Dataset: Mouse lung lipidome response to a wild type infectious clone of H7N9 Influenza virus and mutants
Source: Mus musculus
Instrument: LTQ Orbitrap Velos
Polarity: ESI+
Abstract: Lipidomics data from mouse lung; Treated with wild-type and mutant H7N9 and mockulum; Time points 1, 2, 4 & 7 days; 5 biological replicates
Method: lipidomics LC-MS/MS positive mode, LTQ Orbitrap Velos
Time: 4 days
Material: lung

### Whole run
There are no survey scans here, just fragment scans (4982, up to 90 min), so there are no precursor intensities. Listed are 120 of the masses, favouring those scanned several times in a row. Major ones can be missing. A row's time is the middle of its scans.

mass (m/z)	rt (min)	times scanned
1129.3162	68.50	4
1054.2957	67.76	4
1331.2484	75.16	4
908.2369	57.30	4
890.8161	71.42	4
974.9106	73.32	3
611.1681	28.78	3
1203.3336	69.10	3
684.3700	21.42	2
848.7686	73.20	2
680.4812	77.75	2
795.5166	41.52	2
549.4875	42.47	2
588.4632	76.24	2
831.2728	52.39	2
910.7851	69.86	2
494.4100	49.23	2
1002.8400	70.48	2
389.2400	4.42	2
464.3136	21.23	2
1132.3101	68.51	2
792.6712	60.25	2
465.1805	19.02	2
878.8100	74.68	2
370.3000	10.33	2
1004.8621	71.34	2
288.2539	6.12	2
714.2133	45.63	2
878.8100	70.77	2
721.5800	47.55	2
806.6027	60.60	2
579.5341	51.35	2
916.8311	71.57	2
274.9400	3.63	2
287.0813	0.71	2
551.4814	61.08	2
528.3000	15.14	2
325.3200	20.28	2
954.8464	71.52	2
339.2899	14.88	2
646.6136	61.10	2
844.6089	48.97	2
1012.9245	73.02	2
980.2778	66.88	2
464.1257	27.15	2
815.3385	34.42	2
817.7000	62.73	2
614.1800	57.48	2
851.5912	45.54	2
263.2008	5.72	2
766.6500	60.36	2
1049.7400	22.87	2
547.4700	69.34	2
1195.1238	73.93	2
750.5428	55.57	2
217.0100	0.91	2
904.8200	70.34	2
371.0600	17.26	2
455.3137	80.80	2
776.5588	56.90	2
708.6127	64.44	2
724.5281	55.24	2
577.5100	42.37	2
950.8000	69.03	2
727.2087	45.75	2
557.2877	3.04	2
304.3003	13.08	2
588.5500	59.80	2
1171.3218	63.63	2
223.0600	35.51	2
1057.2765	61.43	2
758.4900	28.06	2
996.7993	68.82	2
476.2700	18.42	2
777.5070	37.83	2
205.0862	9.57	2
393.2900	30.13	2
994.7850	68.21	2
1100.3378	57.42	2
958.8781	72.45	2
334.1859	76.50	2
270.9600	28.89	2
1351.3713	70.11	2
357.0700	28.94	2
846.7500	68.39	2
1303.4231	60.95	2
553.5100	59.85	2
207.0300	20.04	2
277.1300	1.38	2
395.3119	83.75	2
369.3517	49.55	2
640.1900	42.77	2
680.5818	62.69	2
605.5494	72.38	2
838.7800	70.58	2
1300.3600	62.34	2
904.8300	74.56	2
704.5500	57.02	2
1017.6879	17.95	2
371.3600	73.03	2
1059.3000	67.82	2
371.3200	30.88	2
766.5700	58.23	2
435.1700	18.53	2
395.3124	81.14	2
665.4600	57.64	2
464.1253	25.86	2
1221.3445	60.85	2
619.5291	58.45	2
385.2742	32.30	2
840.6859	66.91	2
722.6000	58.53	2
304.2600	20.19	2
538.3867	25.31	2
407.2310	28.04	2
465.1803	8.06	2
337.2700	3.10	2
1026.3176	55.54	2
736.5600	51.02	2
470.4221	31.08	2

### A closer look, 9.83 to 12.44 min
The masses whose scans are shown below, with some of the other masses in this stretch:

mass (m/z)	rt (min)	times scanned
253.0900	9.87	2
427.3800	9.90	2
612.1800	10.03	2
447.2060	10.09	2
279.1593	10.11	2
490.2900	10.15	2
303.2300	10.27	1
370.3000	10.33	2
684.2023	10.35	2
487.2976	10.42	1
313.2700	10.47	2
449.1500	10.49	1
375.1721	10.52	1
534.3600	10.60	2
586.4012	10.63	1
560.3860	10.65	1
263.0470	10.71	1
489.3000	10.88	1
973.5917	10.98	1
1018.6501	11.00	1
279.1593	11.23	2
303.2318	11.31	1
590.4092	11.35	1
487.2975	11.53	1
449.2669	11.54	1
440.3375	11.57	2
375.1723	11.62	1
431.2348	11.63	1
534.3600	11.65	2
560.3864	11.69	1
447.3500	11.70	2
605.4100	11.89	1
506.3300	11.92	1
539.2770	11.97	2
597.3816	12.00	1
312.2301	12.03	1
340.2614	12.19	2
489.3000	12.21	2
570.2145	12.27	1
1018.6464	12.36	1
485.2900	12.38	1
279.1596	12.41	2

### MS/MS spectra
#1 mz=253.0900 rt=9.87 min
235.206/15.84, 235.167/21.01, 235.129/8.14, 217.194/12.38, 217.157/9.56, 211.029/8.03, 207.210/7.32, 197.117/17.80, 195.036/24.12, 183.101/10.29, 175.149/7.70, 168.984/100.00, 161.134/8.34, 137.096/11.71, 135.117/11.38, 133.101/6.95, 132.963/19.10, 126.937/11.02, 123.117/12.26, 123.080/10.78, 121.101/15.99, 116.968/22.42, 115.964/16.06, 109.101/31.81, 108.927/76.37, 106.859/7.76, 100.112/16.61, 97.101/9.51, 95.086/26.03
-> Fragments with one fitting formula: 137.096 C9H13O+, 135.117 C10H15+, 133.101 C10H13+, 123.117 C9H15+, 121.101 C9H13+, 109.101 C8H13+, 97.101 C7H13+, 95.086 C7H11+.

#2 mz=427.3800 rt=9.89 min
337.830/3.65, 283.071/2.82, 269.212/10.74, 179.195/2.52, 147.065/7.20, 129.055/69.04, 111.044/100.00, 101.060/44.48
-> C26H51O4+; most likely C26H50O4 as [M+H]+. No structure assigned. Estimated probability 0.99. Class: Fatty Acyls.
Annotated peaks:
  101.060 C5H9O2+
  111.044 C6H7O2+
  129.055 C6H9O3+
  147.065 C6H11O4+
  269.212 C16H29O3+
Candidates for C26H50O4 [M+H]+, with the chance of each:
  bis(8-methylnonyl) hexanedioate, CC(C)CCCCCCCOC(=O)CCCCC(=O)OCCCCCCCC(C)C (0.21)
  didecyl hexanedioate, CCCCCCCCCCOC(=O)CCCCC(=O)OCCCCCCCCCC (0.08)
  bis(5-methyl-2-propan-2-ylhexyl) hexanedioate, CC(C)CCC(COC(=O)CCCCC(=O)OCC(CCC(C)C)C(C)C)C(C)C (0.03)
  not listed (0.68)

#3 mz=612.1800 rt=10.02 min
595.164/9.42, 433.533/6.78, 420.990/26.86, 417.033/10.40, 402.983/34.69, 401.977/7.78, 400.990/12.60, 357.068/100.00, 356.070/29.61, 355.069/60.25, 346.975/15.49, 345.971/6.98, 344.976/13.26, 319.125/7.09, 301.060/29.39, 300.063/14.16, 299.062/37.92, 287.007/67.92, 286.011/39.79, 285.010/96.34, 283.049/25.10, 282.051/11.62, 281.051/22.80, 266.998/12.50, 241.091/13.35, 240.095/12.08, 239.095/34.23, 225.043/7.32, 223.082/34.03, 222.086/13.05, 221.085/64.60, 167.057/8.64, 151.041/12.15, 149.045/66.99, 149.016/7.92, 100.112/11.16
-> Fragments with one fitting formula: 167.057 C6H7N4O2+, 100.112 C6H14N+.

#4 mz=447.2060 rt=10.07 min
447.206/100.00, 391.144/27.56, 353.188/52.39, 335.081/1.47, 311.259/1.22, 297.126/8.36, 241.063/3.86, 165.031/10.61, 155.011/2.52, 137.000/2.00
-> Tentative formulas, best first: C21H37O6P2+, score 0.37. Neutral losses: C4H8 to 391.144.

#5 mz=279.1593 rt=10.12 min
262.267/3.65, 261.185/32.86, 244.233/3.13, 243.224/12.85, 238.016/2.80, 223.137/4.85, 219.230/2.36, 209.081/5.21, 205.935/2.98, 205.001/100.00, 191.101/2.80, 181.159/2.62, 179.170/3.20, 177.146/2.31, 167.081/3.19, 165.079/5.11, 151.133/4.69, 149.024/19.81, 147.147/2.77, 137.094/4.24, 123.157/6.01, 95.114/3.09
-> Ion formula probably C16H23O4+. Some main peaks are unassigned, so the spectrum may be mixed.

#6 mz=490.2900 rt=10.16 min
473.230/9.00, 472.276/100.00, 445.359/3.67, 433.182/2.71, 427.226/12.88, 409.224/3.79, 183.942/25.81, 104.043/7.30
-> Ion formula C24H45NO7P+; adduct and structure open. A better scan would help confirm this.

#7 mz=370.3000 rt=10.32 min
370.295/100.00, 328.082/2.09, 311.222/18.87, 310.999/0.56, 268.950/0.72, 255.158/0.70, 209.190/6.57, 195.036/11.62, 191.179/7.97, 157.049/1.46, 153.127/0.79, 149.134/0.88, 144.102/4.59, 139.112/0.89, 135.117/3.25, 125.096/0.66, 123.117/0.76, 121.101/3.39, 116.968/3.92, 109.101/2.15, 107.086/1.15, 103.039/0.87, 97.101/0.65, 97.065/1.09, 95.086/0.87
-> Fragments with one fitting formula: 144.102 C7H14NO2+, 135.117 C10H15+, 121.101 C9H13+, 109.101 C8H13+, 107.086 C8H11+, 97.065 C6H9O+.

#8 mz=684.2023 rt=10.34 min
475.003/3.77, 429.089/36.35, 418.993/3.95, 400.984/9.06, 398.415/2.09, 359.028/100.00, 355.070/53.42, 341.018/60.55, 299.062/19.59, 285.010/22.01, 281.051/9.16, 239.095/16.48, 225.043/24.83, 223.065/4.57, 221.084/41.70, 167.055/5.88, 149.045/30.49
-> Likely siloxane background ion. Estimated probability 0.95.

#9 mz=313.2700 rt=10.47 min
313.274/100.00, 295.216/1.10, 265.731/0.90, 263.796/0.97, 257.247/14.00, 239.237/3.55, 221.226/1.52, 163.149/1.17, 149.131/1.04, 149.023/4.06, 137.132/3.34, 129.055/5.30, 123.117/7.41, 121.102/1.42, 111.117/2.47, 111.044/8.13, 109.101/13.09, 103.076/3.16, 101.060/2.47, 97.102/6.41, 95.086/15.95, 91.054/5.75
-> Fragments with one fitting formula: 111.117 C8H15+, 109.101 C8H13+, 103.076 C5H11O2+, 101.060 C5H9O2+, 97.102 C7H13+, 95.086 C7H11+, 91.054 C7H7+.

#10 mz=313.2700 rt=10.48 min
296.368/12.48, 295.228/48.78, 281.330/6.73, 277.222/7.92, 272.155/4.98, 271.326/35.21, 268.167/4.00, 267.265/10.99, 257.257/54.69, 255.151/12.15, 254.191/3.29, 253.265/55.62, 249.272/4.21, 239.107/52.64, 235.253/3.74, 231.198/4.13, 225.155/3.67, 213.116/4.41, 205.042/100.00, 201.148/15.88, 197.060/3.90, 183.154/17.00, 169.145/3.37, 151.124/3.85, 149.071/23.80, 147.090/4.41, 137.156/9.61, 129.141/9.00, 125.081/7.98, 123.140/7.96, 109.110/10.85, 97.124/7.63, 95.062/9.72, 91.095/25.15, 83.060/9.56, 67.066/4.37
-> Neutral losses: CH2O2 to 267.265. Fragments with one fitting formula: 83.060 C4H7N2+.

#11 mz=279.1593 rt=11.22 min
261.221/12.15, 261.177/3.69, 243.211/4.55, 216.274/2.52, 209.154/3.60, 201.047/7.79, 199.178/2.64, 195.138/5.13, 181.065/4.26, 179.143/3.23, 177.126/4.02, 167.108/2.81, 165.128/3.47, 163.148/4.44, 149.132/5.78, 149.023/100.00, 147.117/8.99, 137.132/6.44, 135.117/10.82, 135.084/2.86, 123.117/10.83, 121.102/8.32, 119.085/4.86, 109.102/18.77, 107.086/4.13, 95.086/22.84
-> C16H23O4+; most likely C16H22O4 as [M+H]+. No structure assigned. Estimated probability 0.92. Class: Benzene and substituted derivatives. A better scan would help confirm this.
Annotated peaks:
  95.086 C7H11+
  107.086 C8H11+
  109.102 C8H13+
  119.085 C9H11+
  121.102 C9H13+
  123.117 C9H15+
  135.117 C10H15+
  137.132 C10H17+
  147.117 C11H15+
  149.023 C8H5O3+
  149.132 C11H17+
  163.148 C12H19+
  181.065 C13H9O+
  195.138 C12H19O2+ (loss of C4H4O2)

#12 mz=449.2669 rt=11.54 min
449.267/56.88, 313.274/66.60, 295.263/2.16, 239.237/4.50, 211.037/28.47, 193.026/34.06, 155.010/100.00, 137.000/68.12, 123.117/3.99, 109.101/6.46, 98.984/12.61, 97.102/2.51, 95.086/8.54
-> Tentative formulas, best first: C22H42O7P+, score 0.26. Fragments with one fitting formula: 109.101 C8H13+, 95.086 C7H11+.

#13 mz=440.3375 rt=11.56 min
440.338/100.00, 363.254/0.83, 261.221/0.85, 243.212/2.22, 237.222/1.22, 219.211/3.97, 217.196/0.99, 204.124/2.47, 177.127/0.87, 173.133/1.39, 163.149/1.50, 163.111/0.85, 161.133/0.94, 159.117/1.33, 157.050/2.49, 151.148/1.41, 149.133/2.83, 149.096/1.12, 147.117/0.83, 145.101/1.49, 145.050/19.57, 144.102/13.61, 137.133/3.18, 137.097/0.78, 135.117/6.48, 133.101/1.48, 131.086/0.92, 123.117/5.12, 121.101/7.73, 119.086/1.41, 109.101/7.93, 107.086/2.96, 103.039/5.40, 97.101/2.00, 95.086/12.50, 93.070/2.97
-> C25H46NO5+; most likely C25H45NO5 as [M+H]+. No structure assigned. Estimated probability 0.87.
Annotated peaks:
  93.070 C7H9+
  95.086 C7H11+
  97.101 C7H13+
  103.039 C4H7O3+
  107.086 C8H11+
  109.101 C8H13+
  119.086 C9H11+
  121.101 C9H13+
  123.117 C9H15+
  131.086 C10H11+
  133.101 C10H13+
  135.117 C10H15+
  137.133 C10H17+
  144.102 C7H14NO2+
  145.050 C6H9O4+
  145.101 C11H13+
  147.117 C11H15+
  149.096 C10H13O+
  149.133 C11H17+
  151.148 C11H19+
  157.050 C7H9O4+
  159.117 C12H15+
  161.133 C12H17+
  163.111 C11H15O+
  163.149 C12H19+
  173.133 C13H17+
  177.127 C12H17O+
  204.124 C9H18NO4+
  217.196 C16H25+
  219.211 C16H27+
  237.222 C16H29O+
  261.221 C18H29O+
  363.254 C22H35O4+
  440.338 C25H46NO5+ precursor
Candidates for C25H45NO5 [M+H]+, with the chance of each:
  CCCCCC=CCC=CCCCCCC(O)CC(=O)OC(CCC(=O)[O-])[N+](C)(C)C (in silico) (0.17)
  not listed (0.83)

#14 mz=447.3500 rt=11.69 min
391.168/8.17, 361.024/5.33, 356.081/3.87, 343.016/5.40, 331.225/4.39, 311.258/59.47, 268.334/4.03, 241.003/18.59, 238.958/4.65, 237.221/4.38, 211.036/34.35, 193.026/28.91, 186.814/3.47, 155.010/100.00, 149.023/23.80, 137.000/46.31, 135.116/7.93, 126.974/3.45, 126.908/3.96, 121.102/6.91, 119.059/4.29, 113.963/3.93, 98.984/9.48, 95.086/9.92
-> Fragments with one fitting formula: 135.116 C10H15+, 121.102 C9H13+, 95.086 C7H11+.

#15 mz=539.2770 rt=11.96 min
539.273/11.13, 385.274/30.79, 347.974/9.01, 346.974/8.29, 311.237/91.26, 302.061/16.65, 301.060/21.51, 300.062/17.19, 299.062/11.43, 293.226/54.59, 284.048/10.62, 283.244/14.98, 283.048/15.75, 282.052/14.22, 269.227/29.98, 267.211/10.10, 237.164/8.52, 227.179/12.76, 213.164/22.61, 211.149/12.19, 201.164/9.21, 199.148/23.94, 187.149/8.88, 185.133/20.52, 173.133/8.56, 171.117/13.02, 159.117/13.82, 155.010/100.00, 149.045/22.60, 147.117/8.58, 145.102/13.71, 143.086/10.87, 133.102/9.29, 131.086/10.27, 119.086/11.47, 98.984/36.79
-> Ion formula probably C28H44O8P+. This ion alone may not settle the call. Estimated probability 0.52.
Annotated peaks:
  98.984 H4O4P+
  119.086 C9H11+
  131.086 C10H11+
  133.102 C10H13+
  143.086 C11H11+
  145.102 C11H13+
  147.117 C11H15+
  149.045 C5H9O5+
  155.010 C3H8O5P+
  159.117 C12H15+
  171.117 C13H15+
  173.133 C13H17+
  185.133 C14H17+
  187.149 C14H19+
  199.148 C15H19+
  201.164 C15H21+
  211.149 C16H19+
  213.164 C16H21+
  227.179 C17H23+
  237.164 C18H21+
  267.211 C20H27+
  269.227 C20H29+
  282.052 C16H10O5+•
  283.244 C21H31+
  293.226 C22H29+
  311.237 C22H31O+
  539.273 C28H44O8P+ precursor

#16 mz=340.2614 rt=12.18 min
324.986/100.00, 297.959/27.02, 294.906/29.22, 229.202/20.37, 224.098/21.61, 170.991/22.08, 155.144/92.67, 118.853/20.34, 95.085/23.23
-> Fragments with one fitting formula: 155.144 C10H19O+, 95.085 C7H11+.

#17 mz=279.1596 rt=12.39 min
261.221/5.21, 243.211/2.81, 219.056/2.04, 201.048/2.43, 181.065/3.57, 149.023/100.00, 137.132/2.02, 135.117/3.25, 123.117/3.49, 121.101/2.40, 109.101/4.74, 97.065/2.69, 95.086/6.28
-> C16H23O4+; most likely C16H22O4 as [M+H]+. No structure assigned. Estimated probability 0.96. Class: Benzene and substituted derivatives.
Annotated peaks:
  95.086 C7H11+
  109.101 C8H13+
  149.023 C8H5O3+

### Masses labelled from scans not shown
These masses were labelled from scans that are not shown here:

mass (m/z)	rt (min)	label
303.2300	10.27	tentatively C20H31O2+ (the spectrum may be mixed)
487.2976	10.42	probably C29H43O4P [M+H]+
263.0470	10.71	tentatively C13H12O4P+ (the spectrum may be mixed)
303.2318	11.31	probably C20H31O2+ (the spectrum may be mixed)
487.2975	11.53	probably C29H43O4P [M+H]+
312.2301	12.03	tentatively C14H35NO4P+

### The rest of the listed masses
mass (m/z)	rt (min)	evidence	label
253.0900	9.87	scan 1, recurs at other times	unassigned (perhaps background, or a peak's tail)
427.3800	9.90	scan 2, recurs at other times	probably C26H50O4 [M+H]+ (perhaps background, or a peak's tail)
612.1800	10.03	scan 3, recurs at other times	unassigned (perhaps background, or a peak's tail)
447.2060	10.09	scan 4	unassigned
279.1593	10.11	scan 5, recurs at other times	tentatively C16H23O4+ (the spectrum may be mixed) (perhaps background, or a peak's tail)
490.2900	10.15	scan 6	probably C24H45NO7P+
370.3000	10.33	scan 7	unassigned
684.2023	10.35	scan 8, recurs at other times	probably a siloxane background ion (perhaps background, or a peak's tail)
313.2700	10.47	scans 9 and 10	unassigned
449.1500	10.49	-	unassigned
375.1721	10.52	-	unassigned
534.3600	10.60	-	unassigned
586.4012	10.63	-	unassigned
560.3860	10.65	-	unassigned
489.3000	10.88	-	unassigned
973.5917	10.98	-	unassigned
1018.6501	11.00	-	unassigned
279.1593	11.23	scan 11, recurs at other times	probably C16H22O4 [M+H]+ (perhaps background, or a peak's tail)
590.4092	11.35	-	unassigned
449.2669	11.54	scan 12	unassigned
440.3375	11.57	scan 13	probably C25H45NO5 [M+H]+
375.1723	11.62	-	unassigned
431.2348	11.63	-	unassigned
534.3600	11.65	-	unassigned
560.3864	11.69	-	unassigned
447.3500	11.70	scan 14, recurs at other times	unassigned (perhaps background, or a peak's tail)
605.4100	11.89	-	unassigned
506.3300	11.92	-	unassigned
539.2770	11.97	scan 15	tentatively C28H44O8P+
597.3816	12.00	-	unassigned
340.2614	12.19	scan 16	unassigned
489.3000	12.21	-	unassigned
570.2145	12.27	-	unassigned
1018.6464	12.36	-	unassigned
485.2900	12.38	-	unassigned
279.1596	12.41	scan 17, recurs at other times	probably C16H22O4 [M+H]+ (perhaps background, or a peak's tail)